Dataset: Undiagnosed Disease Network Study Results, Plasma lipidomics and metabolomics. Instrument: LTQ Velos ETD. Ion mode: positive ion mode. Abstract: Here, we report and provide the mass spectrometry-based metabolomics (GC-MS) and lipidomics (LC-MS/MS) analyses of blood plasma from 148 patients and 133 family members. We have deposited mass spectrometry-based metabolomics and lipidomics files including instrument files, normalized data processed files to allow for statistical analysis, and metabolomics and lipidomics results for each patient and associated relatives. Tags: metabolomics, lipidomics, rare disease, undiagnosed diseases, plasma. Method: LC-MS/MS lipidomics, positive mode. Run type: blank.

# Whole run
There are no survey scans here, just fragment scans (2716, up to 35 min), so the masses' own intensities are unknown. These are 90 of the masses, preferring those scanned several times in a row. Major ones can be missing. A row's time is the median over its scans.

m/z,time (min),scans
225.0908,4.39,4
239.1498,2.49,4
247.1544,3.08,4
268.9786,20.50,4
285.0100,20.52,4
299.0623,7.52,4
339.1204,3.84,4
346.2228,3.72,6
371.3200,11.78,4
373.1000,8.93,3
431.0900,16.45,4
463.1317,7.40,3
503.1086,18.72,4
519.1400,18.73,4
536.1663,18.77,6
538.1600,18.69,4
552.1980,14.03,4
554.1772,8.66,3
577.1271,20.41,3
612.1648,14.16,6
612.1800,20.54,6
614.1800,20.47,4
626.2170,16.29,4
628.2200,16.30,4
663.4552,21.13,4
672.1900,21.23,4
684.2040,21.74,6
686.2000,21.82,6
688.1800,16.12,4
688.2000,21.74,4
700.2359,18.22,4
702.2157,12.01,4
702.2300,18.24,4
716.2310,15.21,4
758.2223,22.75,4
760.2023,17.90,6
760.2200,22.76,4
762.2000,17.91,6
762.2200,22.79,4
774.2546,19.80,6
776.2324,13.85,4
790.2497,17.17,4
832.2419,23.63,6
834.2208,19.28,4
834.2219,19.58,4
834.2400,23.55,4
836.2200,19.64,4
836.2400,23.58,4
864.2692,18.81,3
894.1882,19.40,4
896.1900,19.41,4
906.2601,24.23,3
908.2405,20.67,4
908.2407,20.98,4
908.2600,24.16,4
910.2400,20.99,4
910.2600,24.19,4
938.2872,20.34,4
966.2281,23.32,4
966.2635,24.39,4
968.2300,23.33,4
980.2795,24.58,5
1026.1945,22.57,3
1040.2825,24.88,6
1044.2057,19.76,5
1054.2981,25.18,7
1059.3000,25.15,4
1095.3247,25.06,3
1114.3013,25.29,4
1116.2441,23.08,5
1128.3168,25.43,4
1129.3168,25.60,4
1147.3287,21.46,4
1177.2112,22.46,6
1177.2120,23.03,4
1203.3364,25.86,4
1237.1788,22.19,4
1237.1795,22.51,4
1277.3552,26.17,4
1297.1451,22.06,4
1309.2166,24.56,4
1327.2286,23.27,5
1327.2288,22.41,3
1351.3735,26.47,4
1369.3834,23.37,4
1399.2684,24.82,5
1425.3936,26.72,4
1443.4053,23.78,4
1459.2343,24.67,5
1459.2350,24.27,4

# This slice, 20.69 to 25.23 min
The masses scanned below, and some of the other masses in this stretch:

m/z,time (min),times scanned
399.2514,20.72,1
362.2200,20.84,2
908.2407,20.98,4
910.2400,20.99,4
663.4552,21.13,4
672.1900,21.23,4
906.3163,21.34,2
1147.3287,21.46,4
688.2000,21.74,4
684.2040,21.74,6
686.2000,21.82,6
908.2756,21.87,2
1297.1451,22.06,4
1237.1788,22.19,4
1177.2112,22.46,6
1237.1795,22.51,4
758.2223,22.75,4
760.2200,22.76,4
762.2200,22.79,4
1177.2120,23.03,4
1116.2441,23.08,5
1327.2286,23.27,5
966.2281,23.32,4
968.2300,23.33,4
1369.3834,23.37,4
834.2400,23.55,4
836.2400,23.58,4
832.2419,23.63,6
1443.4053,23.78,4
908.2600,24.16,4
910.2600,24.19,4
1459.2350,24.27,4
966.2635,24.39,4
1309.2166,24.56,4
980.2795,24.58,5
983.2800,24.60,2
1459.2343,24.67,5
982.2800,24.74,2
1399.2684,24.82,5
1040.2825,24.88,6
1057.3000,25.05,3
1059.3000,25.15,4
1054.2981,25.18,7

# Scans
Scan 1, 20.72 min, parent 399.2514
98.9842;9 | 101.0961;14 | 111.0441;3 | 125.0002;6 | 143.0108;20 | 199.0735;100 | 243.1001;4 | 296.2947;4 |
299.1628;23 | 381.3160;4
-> [M+H]+ of C18H39O7P. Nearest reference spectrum Tri(butoxyethyl)phosphate, O(CCOCCCC)P(=O)(OCCOCCCC)OCCOCCCC; the fit is partial, so an isomer is as likely. Compound class: Organic acids and derivatives / Organic phosphoric acids and derivatives.
Annotated peaks:
299.1628 C12H28O6P+
243.1001 C8H20O6P+
199.0735 C6H16O5P+
143.0108 C2H8O5P+
125.0002 C2H6O4P+
101.0961 C6H13O+
98.9842 H4O4P+

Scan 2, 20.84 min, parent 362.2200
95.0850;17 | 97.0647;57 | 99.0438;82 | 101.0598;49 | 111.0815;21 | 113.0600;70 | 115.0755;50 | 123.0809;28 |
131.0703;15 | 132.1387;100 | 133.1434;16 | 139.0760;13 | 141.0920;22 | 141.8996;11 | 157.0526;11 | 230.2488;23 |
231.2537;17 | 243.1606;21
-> Ion formula C17H32NO7+; adduct and structure open.
Annotated peaks:
230.2488 C14H32NO+
157.0526 C10H7NO+•
141.0920 C8H13O2+
139.0760 C8H11O2+
131.0703 C6H11O3+
123.0809 C8H11O+
115.0755 C6H11O2+
113.0600 C6H9O2+
111.0815 C7H11O+
101.0598 C5H9O2+
99.0438 C5H7O2+
97.0647 C6H9O+
95.0850 C7H11+

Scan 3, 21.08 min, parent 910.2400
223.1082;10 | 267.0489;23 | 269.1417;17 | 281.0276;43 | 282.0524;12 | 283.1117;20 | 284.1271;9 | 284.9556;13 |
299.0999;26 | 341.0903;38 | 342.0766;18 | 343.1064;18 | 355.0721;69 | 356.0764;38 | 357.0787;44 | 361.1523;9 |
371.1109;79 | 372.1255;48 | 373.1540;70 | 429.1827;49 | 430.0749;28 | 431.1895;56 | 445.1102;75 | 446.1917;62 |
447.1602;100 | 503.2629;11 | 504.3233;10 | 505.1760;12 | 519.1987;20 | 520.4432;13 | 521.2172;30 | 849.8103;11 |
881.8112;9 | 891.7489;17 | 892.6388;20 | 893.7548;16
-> Reads as siloxane background ion. This scan alone may not settle the call.

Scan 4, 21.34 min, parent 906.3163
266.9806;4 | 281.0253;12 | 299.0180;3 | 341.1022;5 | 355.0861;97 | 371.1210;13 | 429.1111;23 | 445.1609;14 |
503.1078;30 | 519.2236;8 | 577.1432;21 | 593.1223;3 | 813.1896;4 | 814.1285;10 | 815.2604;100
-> Reads as siloxane background ion. This scan alone may not settle the call.

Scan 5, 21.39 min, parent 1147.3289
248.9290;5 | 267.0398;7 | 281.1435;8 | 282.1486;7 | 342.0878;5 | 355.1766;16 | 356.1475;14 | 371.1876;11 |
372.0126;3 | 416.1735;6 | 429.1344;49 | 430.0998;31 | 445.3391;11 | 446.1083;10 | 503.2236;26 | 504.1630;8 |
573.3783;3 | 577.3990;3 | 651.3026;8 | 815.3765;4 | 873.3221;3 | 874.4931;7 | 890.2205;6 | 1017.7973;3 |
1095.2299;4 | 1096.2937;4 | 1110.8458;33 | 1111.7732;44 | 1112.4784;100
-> Tentative composition C54H60NaO26+. Some main peaks are unassigned, so the spectrum may be mixed.

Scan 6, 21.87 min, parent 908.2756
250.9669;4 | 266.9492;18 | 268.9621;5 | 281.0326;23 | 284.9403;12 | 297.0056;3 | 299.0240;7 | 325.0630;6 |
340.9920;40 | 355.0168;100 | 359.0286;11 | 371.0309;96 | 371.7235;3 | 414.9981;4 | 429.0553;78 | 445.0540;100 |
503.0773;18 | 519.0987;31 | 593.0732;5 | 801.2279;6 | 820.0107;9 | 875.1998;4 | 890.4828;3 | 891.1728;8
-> Reads as siloxane background ion. This scan alone may not settle the call.

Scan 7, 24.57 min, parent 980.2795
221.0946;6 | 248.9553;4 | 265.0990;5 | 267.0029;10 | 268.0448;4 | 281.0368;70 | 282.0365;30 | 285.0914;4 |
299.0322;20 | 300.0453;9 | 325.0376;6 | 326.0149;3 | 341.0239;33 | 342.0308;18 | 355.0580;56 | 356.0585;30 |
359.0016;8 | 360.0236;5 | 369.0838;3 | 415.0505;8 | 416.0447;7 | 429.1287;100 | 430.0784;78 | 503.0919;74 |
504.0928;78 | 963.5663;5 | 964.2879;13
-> Reads as siloxane background ion. This scan alone may not settle the call.

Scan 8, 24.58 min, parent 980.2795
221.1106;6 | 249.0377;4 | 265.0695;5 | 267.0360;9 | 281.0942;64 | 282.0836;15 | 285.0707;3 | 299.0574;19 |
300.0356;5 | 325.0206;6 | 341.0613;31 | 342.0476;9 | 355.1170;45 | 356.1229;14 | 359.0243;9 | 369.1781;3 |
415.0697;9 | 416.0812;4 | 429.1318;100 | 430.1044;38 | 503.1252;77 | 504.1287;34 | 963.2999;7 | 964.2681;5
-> Reads as siloxane background ion. This scan alone may not settle the call.

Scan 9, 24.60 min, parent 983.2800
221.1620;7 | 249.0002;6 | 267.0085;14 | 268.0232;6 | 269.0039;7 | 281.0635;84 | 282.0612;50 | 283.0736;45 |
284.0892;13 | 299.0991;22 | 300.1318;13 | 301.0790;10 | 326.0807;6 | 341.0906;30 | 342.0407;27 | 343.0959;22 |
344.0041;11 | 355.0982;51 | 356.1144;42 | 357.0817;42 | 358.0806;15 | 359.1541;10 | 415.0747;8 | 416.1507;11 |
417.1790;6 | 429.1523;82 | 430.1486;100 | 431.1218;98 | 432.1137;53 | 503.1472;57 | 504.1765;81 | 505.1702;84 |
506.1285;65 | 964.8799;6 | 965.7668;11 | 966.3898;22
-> Reads as siloxane background ion. This scan alone may not settle the call.

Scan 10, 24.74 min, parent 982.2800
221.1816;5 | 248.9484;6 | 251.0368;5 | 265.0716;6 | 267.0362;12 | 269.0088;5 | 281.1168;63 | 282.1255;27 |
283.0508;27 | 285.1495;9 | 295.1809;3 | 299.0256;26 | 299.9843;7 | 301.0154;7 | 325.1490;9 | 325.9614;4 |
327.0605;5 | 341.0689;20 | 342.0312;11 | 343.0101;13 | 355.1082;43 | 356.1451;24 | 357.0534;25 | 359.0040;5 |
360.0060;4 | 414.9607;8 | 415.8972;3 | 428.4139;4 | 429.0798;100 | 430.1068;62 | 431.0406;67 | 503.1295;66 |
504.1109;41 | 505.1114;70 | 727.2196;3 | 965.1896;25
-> Tentative composition C43H52NO25+. This scan alone may not settle the call.
Annotated peaks:
504.1109 C20H24O15+•
503.1295 C35H19O4+
430.1068 C28H16NO4+
357.0534 C10H15NO13+•
356.1451 C27H18N+
342.0312 C9H12NO13+
341.0689 C21H11NO4+•
325.1490 C13H25O9+
299.9843 C6H6NO13+
299.0256 C8H11O12+
285.1495 C18H21O3+
282.1255 C18H18O3+•
281.1168 C18H17O3+
265.0716 C13H13O6+

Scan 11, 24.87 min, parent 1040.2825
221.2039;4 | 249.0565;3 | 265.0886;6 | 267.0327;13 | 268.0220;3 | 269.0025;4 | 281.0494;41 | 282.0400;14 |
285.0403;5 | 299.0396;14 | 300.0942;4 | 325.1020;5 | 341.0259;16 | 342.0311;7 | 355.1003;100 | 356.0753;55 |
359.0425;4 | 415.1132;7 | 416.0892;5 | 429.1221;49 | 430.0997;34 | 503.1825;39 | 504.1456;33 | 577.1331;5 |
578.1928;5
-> Reads as siloxane background ion. This scan alone may not settle the call.

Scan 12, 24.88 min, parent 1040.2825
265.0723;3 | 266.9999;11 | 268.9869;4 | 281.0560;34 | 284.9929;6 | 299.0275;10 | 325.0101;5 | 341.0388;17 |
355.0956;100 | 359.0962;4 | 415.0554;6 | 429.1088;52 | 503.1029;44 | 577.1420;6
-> Reads as siloxane background ion. This scan alone may not settle the call.

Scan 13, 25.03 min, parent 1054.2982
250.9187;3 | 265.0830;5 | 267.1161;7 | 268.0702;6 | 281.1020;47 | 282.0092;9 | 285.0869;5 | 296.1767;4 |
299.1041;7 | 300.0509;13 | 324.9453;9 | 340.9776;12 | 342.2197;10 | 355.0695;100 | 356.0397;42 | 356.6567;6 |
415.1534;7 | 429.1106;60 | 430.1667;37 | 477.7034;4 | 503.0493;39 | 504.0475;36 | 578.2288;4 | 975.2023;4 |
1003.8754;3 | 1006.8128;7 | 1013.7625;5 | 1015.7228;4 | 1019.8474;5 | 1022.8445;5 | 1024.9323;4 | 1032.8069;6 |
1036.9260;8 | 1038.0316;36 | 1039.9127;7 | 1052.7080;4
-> Reads as siloxane background ion. This scan alone may not settle the call.

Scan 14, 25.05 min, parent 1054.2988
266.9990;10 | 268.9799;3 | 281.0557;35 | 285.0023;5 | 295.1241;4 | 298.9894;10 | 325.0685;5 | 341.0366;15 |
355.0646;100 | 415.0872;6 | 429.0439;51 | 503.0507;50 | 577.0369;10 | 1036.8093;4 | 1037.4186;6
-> Reads as siloxane background ion. This scan alone may not settle the call.

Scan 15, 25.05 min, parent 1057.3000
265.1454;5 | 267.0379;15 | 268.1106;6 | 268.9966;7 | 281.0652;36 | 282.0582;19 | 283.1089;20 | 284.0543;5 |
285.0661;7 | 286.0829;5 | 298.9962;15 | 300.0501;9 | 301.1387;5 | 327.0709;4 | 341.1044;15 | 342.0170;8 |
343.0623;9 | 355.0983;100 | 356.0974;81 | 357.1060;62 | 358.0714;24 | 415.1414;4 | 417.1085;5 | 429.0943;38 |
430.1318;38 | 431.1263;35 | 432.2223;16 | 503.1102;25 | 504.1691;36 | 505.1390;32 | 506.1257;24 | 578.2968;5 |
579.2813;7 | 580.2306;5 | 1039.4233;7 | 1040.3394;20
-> Reads as siloxane background ion. This scan alone may not settle the call.

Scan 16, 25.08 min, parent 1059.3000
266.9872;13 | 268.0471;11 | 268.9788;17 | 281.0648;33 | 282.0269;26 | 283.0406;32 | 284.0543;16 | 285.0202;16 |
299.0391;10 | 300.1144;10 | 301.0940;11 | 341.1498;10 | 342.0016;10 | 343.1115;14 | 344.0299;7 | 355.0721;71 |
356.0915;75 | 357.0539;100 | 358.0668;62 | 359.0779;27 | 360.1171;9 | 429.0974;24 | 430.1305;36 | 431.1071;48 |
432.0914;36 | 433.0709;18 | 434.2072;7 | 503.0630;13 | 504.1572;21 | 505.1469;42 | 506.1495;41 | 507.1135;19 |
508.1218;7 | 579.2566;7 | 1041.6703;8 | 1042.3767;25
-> Tentative composition C49H55O26+.
Annotated peaks:
507.1135 C23H23O13+
504.1572 C32H24O6+•
503.0630 C26H15O11+
432.0914 C17H20O13+•
429.0974 C25H17O7+
359.0779 C18H15O8+
343.1115 C26H15O+
300.1144 C21H16O2+•
299.0391 C12H11O9+
281.0648 C13H13O7+

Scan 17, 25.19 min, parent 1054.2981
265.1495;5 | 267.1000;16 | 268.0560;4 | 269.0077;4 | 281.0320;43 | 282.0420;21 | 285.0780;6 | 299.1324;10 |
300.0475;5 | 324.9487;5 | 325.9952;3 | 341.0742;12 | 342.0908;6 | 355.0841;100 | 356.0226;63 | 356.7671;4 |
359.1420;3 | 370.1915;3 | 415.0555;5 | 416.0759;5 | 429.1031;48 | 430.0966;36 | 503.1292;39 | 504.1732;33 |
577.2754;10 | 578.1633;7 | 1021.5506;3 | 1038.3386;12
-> Reads as siloxane background ion. This scan alone may not settle the call.

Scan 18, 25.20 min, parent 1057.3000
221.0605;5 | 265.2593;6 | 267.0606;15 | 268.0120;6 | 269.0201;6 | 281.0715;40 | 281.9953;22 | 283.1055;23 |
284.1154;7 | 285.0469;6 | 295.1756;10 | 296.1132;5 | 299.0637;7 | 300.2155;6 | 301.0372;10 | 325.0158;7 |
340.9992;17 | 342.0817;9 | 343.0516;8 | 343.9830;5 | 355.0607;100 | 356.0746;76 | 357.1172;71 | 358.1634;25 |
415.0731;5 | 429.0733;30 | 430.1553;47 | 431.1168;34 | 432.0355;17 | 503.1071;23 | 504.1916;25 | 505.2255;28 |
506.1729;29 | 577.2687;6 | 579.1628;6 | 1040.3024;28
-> Reads as siloxane background ion. This scan alone may not settle the call.

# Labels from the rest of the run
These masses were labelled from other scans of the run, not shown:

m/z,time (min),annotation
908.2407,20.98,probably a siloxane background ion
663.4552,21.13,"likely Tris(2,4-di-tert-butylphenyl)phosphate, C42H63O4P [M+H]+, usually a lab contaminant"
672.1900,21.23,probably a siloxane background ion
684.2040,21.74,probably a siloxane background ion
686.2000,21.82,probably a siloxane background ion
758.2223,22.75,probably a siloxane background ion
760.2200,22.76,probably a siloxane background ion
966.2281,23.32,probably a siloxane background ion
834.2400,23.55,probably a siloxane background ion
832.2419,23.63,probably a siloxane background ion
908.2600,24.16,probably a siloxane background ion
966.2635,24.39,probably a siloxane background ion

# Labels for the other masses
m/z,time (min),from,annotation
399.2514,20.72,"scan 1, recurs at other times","tentatively Tri(butoxyethyl)phosphate or an isomer, C18H39O7P [M+H]+, usually a lab contaminant (perhaps background, or a peak's tail)"
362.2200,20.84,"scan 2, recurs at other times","C17H32NO7+ (perhaps background, or a peak's tail)"
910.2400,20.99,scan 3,probably a siloxane background ion
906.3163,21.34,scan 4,probably a siloxane background ion
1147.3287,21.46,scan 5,tentatively C54H60NaO26+ (the spectrum may be mixed)
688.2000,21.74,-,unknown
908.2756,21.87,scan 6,probably a siloxane background ion
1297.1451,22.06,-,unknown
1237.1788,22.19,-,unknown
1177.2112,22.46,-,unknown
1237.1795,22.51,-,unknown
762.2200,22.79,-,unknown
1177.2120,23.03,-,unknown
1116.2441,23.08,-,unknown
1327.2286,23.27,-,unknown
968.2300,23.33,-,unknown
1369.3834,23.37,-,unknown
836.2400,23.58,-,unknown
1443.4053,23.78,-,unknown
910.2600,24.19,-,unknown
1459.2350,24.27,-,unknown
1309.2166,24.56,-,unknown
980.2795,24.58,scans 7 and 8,probably a siloxane background ion
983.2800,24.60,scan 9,probably a siloxane background ion
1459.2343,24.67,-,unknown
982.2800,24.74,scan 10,tentatively C43H52NO25+
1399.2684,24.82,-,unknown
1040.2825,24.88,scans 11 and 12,probably a siloxane background ion
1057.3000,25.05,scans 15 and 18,probably a siloxane background ion
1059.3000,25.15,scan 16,tentatively C49H55O26+
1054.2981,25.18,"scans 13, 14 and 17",probably a siloxane background ion